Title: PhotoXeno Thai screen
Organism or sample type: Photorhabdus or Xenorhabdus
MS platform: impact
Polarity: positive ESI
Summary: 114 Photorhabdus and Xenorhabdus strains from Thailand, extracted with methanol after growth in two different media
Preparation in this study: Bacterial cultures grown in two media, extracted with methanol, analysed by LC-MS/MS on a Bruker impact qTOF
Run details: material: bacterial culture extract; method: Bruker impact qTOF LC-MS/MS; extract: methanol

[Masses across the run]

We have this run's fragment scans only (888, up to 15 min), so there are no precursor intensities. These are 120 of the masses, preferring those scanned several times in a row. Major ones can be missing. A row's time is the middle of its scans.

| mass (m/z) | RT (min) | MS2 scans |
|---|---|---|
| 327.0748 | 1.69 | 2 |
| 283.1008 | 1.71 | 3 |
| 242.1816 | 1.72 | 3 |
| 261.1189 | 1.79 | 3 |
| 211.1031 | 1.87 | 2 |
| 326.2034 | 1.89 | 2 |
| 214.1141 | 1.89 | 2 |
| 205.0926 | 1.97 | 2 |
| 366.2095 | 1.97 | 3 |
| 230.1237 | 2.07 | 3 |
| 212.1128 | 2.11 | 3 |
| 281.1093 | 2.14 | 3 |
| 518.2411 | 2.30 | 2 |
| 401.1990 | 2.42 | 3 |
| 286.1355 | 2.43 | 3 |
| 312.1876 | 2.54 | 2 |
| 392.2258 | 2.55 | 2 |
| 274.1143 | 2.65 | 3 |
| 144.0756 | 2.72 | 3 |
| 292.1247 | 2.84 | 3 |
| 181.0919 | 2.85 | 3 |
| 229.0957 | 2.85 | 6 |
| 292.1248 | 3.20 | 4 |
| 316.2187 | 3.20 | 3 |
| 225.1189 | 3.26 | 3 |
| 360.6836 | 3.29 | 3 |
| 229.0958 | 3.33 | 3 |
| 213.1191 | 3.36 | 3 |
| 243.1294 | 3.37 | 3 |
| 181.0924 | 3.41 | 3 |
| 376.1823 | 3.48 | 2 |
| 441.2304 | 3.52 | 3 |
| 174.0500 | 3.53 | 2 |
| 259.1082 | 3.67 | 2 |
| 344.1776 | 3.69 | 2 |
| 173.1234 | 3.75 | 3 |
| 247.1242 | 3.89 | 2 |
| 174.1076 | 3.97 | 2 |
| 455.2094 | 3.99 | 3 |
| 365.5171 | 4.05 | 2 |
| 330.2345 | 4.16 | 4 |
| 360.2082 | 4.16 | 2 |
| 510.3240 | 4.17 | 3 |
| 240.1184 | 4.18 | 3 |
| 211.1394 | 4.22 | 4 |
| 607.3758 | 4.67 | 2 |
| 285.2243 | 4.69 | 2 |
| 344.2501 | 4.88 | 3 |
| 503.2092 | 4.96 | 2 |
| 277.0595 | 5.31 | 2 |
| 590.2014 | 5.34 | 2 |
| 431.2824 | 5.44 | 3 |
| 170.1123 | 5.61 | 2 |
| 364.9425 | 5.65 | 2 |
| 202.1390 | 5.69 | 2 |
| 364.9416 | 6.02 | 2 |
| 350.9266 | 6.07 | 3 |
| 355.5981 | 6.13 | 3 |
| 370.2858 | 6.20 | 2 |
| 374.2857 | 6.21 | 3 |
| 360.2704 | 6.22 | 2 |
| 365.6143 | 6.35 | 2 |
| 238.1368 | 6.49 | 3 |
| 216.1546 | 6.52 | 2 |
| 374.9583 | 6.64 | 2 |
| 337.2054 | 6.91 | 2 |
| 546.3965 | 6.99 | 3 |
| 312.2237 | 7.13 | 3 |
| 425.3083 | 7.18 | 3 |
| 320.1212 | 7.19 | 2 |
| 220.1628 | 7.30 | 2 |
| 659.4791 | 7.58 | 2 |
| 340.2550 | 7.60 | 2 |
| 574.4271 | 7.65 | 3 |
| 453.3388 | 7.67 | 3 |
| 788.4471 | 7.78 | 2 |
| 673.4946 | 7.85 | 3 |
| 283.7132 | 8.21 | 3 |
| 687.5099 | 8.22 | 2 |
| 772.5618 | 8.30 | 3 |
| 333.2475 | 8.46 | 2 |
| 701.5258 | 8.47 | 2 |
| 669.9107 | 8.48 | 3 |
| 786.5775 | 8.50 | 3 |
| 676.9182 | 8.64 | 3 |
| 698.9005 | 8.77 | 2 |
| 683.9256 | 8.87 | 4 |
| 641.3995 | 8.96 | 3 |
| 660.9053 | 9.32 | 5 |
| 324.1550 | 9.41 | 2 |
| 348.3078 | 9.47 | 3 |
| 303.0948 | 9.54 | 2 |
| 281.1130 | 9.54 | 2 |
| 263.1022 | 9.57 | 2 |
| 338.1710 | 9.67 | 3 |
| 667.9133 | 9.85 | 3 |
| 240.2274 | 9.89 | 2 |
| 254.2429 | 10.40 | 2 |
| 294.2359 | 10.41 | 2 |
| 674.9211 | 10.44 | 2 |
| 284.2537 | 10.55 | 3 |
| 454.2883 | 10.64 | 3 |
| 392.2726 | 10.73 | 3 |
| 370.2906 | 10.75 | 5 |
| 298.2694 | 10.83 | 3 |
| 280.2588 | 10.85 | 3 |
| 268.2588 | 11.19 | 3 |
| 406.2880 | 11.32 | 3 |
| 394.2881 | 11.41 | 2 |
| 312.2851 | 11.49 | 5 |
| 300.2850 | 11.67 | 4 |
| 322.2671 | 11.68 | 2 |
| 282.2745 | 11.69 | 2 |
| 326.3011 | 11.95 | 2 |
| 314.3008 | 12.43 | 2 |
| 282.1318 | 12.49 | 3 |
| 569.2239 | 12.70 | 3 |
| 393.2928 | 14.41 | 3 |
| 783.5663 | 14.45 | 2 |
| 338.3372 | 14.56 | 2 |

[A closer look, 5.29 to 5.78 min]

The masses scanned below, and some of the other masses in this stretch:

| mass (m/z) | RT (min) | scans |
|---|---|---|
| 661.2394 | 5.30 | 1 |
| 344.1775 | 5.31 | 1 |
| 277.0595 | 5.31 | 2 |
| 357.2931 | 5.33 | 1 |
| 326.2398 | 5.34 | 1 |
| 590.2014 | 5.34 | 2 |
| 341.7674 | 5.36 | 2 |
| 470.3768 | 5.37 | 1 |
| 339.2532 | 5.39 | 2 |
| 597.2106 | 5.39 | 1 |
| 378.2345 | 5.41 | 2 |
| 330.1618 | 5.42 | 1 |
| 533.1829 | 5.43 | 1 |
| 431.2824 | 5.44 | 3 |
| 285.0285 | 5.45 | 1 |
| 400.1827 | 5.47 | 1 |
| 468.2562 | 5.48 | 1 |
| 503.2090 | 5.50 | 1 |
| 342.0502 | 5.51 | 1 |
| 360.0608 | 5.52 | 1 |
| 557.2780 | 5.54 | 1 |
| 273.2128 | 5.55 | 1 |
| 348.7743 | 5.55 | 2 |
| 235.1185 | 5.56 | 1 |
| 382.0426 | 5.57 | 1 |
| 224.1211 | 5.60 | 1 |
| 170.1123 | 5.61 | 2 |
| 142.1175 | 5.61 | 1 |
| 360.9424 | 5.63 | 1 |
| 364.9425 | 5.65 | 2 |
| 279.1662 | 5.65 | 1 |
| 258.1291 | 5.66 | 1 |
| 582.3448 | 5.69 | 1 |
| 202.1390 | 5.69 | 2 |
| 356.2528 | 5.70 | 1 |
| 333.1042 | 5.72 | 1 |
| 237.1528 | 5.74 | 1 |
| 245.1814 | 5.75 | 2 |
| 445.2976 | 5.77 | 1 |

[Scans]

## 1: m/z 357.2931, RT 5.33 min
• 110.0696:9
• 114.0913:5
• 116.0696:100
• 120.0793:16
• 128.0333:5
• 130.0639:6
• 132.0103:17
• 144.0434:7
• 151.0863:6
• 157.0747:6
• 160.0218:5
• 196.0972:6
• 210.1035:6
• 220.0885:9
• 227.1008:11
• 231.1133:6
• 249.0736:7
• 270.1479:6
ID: By mass alone: 116.0696 C5H10NO2+.

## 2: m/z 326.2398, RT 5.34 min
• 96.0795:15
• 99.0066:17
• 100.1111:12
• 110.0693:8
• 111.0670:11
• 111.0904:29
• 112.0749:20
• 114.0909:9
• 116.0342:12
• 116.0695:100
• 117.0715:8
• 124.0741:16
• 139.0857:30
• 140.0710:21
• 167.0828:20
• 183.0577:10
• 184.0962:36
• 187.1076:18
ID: By mass alone: 116.0695 C5H10NO2+, 100.1111 C6H14N+. Tentative formulas, best first: C17H32N3O3+ 0.11.

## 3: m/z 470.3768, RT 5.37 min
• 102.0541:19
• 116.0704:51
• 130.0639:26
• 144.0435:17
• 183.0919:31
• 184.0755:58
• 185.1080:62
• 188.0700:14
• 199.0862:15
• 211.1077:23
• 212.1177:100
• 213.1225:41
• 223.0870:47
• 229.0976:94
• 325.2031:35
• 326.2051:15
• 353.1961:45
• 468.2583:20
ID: By mass alone: 116.0704 C5H10NO2+, 102.0541 C4H8NO2+.

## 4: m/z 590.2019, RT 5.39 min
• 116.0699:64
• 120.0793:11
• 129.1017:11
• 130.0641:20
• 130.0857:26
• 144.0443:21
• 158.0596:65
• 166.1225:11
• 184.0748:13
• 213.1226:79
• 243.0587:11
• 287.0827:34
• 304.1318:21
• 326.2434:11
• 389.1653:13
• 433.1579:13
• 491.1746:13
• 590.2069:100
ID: By mass alone: 116.0699 C5H10NO2+.

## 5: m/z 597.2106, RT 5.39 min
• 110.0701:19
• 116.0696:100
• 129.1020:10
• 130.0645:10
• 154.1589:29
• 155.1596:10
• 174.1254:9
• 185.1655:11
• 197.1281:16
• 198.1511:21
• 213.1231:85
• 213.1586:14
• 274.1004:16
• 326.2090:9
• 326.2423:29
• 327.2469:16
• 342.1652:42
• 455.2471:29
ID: Ion C32H32F3N2O6+; neutral C32H31F3N2O6, RDBE 17; structure open.
Peak formulas, by exact mass: 455.2471 C30H32FN2O+; 213.1586 C11H21N2O2+; 185.1655 C10H21N2O+; 174.1254 C12H16N+; 154.1589 C10H20N+; 116.0696 C5H10NO2+

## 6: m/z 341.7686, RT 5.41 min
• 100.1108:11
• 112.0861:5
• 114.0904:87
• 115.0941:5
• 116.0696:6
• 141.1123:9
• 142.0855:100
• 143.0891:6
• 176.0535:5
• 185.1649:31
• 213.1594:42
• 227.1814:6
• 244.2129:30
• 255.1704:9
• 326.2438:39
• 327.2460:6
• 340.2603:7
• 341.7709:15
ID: By mass alone: 116.0696 C5H10NO2+, 100.1108 C6H14N+.

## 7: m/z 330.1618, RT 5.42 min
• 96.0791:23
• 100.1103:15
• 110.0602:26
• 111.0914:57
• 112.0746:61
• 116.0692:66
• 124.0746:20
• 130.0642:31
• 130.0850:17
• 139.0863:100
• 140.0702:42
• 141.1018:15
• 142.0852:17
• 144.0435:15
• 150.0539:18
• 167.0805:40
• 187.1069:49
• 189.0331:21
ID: By mass alone: 116.0692 C5H10NO2+, 100.1103 C6H14N+.

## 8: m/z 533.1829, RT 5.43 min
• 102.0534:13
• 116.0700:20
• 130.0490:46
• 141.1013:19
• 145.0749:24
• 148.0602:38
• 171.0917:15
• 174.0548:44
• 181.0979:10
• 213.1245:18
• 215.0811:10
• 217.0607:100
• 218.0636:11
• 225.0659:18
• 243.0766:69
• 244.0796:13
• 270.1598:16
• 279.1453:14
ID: By mass alone: 116.0700 C5H10NO2+, 102.0534 C4H8NO2+.

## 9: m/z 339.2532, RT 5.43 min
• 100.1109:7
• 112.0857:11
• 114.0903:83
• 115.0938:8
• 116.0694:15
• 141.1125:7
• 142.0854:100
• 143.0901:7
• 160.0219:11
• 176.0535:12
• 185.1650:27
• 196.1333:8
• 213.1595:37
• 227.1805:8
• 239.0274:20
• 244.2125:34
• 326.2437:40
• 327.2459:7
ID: By mass alone: 116.0694 C5H10NO2+, 100.1109 C6H14N+.

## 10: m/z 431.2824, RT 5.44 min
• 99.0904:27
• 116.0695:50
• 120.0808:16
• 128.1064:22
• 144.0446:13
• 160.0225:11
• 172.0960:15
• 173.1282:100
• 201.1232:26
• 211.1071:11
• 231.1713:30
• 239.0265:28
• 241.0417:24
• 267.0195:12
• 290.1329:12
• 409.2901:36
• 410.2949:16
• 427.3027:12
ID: Likely formula C20H38N4O6 ([M+H]+, ion C20H39N4O6+). This scan alone may not settle the call. Estimated probability 0.91.
Peak formulas, by exact mass: 290.1329 C11H20N3O6+; 211.1071 C10H15N2O3+; 201.1232 C9H17N2O3+; 173.1282 C8H17N2O2+; 172.0960 C8H14NO3+; 160.0225 C5H6NO5+; 144.0446 C9H6NO+; 128.1064 C7H14NO+; 120.0808 C8H10N+; 116.0695 C5H10NO2+; 99.0904 C5H11N2+
Structure candidates for C20H38N4O6 [M+H]+, most likely first: CC(C)CC(NC(=O)C(NC(=O)C(NC(=O)C(N)C(C)O)C(C)C)C(C)C)C(=O)O (in silico) 7%; CCC(C)C(NC(=O)C(NC(=O)C(NC(=O)C(N)C(C)O)C(C)C)C(C)C)C(=O)O (in silico) 6%; other 87%

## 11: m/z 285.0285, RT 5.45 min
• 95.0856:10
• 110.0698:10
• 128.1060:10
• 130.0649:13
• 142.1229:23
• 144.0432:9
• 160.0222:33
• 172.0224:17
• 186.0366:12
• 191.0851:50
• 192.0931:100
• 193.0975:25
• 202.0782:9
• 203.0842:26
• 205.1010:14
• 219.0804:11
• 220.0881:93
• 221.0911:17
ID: Likely calcium adduct ion: CaC10H14N2O3Cl+. Estimated probability 0.60.

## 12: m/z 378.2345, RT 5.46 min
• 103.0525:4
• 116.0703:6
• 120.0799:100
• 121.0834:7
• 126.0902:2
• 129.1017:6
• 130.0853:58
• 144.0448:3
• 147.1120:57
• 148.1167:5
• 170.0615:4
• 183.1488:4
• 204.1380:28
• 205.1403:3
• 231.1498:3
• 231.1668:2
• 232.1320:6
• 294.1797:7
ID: Likely formula C20H31N3O4 ([M+H]+, ion C20H32N3O4+). Estimated probability 0.98. Likely class: Carboxylic acids and derivatives.
Peak formulas, by exact mass: 294.1797 C15H24N3O3+; 232.1320 C14H18NO2+; 204.1380 C13H18NO+; 147.1120 C6H15N2O2+; 130.0853 C6H12NO2+; 120.0799 C8H10N+; 116.0703 C5H10NO2+
Structure candidates for C20H31N3O4 [M+H]+, most likely first: CCCCC(=O)NC(Cc1ccccc1)C(=O)NC(CCCCN)C(=O)O (in silico) 9%; CC(C)CC(=O)NC(Cc1ccccc1)C(=O)NC(CCCCN)C(=O)O (in silico) 7%; other 84%

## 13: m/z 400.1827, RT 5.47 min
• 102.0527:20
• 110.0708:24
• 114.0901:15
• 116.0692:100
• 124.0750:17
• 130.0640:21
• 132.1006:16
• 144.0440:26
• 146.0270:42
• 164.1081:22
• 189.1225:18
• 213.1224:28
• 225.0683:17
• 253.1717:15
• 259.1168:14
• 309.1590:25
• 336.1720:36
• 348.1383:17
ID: By mass alone: 116.0692 C5H10NO2+, 102.0527 C4H8NO2+.

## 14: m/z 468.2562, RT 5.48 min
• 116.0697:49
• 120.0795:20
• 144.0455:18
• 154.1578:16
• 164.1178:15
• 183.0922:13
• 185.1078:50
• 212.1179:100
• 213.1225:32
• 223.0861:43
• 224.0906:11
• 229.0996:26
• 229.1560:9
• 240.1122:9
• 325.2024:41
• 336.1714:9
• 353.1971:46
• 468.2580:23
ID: By mass alone: 154.1578 C10H20N+, 116.0697 C5H10NO2+.

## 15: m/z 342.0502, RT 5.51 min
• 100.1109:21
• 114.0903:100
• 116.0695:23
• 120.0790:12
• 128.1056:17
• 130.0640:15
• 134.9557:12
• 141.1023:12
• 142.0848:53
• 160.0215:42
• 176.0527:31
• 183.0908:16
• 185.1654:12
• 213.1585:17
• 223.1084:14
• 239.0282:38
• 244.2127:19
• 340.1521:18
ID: Best ion formula, uncertain: C16H12N3O4S+. This scan alone may not settle the call.

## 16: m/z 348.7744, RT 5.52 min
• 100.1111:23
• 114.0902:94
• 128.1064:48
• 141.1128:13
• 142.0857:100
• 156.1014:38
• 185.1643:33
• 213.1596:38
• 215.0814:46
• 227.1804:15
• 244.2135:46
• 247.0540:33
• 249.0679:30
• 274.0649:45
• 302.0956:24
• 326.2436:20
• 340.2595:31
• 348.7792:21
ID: By mass alone: 100.1111 C6H14N+.

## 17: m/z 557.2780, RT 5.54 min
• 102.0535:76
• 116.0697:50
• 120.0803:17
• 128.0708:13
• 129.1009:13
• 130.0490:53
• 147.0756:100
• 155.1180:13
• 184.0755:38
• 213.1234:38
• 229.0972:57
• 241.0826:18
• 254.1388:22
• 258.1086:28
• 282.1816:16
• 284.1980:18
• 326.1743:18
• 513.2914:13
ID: Precursor loses CO2 to 513.2914. By mass alone: 116.0697 C5H10NO2+, 102.0535 C4H8NO2+.

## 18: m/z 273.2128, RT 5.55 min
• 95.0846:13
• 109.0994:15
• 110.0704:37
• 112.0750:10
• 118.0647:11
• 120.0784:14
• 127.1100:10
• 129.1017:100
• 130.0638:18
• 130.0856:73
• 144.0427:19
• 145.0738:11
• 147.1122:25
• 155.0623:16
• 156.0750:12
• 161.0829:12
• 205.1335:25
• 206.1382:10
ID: Tentative formulas, best first: C14H29N2O3+ 0.12.

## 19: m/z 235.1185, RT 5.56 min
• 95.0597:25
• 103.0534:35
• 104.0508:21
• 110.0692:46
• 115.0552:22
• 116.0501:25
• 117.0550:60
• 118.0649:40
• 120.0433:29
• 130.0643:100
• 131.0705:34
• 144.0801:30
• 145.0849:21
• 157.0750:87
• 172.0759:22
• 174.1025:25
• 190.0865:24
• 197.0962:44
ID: Best ion formula, uncertain: C16H15N2+. This scan alone may not settle the call. Estimated probability 0.61.
Peak formulas, by exact mass: 157.0750 C10H9N2+; 144.0801 C10H10N+; 130.0643 C9H8N+; 118.0649 C8H8N+; 116.0501 C8H6N+; 115.0552 C9H7+; 103.0534 C8H7+; 95.0597 C5H7N2+

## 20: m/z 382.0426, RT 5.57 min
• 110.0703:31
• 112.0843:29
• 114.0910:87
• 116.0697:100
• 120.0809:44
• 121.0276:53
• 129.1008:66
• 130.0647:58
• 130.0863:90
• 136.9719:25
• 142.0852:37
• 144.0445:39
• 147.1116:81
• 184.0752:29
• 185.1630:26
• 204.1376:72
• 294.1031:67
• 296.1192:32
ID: By mass alone: 116.0697 C5H10NO2+.

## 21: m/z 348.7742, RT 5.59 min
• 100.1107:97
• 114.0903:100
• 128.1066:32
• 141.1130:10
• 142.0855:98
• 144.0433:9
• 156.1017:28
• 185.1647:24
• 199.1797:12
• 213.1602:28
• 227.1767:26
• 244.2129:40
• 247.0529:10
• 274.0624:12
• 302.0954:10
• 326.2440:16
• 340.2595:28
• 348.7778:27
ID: By mass alone: 100.1107 C6H14N+.

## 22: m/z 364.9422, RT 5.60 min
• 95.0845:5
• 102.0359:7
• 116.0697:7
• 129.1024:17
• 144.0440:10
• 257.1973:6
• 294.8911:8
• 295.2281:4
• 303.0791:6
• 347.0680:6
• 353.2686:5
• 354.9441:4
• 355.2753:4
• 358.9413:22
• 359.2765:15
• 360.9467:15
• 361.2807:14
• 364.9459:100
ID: By mass alone: 116.0697 C5H10NO2+.

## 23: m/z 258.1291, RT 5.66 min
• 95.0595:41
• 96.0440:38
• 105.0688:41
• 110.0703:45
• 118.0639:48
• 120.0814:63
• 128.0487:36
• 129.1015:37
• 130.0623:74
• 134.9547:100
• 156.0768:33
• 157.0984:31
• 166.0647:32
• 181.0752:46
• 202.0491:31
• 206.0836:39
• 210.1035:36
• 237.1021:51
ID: Best ion formula, uncertain: C12H20NO5+. This scan alone may not settle the call. Some main peaks are unassigned, so the spectrum may be mixed.

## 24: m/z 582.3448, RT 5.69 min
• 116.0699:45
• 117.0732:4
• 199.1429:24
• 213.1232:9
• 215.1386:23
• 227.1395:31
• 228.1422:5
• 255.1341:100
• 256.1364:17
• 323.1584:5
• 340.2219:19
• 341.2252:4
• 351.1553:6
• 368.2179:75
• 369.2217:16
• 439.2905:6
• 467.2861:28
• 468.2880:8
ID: Likely formula C28H47N5O8 ([M+H]+, ion C28H48N5O8+). Estimated probability 0.96. Likely class: Carboxylic acids and derivatives.
Peak formulas, by exact mass: 467.2861 C23H39N4O6+; 368.2179 C18H30N3O5+; 351.1553 C17H23N2O6+; 323.1584 C16H23N2O5+; 215.1386 C10H19N2O3+; 213.1232 C10H17N2O3+; 199.1429 C10H19N2O2+; 116.0699 C5H10NO2+

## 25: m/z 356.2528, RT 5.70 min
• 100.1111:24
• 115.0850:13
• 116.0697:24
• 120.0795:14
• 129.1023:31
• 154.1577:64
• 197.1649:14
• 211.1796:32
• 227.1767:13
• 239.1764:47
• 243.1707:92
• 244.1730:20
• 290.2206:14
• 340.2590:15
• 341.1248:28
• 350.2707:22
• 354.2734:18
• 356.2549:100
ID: Likely formula C18H33N3O4 ([M+H]+, ion C18H34N3O4+). Estimated probability 0.74. Likely class: Carboxylic acids and derivatives. This scan alone may not settle the call.
Peak formulas, by exact mass: 356.2549 precursor; 290.2206 C17H28N3O+; 239.1764 C13H23N2O2+; 211.1796 C12H23N2O+; 197.1649 C11H21N2O+; 154.1577 C10H20N+; 120.0795 C8H10N+; 116.0697 C5H10NO2+; 115.0850 C5H11N2O+; 100.1111 C6H14N+

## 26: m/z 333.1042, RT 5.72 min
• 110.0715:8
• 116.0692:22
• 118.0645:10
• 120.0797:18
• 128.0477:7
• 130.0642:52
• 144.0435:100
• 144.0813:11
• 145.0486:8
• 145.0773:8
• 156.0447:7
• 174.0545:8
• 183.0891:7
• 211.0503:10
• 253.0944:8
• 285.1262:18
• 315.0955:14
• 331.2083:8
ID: Precursor loses H2O to 315.0955. By mass alone: 116.0692 C5H10NO2+. Tentative formulas, best first: C16H17N2O6+ 0.45.

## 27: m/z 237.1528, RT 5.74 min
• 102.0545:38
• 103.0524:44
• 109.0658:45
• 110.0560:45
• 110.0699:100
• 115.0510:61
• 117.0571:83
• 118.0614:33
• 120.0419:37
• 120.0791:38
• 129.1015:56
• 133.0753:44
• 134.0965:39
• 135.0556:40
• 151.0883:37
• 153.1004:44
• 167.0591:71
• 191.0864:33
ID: By mass alone: 102.0545 C4H8NO2+.

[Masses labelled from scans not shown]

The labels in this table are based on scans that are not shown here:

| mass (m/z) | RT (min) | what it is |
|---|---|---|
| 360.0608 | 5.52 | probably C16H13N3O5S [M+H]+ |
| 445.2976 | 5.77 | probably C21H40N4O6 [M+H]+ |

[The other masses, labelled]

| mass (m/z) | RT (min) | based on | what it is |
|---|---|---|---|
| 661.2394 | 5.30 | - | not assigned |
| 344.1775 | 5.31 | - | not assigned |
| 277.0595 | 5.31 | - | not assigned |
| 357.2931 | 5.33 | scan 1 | not assigned |
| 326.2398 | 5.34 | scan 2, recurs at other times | not assigned (perhaps background, or a peak's tail) |
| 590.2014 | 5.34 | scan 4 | not assigned |
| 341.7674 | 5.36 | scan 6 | not assigned |
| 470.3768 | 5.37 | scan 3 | not assigned |
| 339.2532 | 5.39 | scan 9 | not assigned |
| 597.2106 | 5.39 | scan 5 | C32H32F3N2O6+ |
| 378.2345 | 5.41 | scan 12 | probably C20H31N3O4 [M+H]+ |
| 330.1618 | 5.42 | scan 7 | not assigned |
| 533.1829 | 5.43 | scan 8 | not assigned |
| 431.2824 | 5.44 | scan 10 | probably C20H38N4O6 [M+H]+ |
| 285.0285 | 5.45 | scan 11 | probably a calcium adduct ion |
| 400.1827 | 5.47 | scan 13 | not assigned |
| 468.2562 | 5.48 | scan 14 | not assigned |
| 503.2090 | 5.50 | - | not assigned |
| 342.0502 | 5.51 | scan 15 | tentatively C16H12N3O4S+ |
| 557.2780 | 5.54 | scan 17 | not assigned |
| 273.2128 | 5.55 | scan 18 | not assigned |
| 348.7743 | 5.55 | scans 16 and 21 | not assigned |
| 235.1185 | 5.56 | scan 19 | tentatively C16H15N2+ |
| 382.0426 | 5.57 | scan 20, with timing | probably [M+Na]+ of the molecule that gives 360.0608 (C16H13N3O5S) |
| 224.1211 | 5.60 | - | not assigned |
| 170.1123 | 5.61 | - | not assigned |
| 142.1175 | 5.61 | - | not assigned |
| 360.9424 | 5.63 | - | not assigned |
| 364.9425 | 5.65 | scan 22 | not assigned |
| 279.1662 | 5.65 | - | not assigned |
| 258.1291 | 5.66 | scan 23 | tentatively C12H20NO5+ (the spectrum may be mixed) |
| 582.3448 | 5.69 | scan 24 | probably C28H47N5O8 [M+H]+ |
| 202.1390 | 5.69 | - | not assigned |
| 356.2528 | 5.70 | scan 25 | probably C18H33N3O4 [M+H]+ |
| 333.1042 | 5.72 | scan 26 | not assigned |
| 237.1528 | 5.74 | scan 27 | not assigned |
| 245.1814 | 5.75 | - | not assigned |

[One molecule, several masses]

- At 5.52 min, 2 masses probably come from one molecule, C16H13N3O5S: 360.0608 [M+H]+ and 382.0426 [M+Na]+.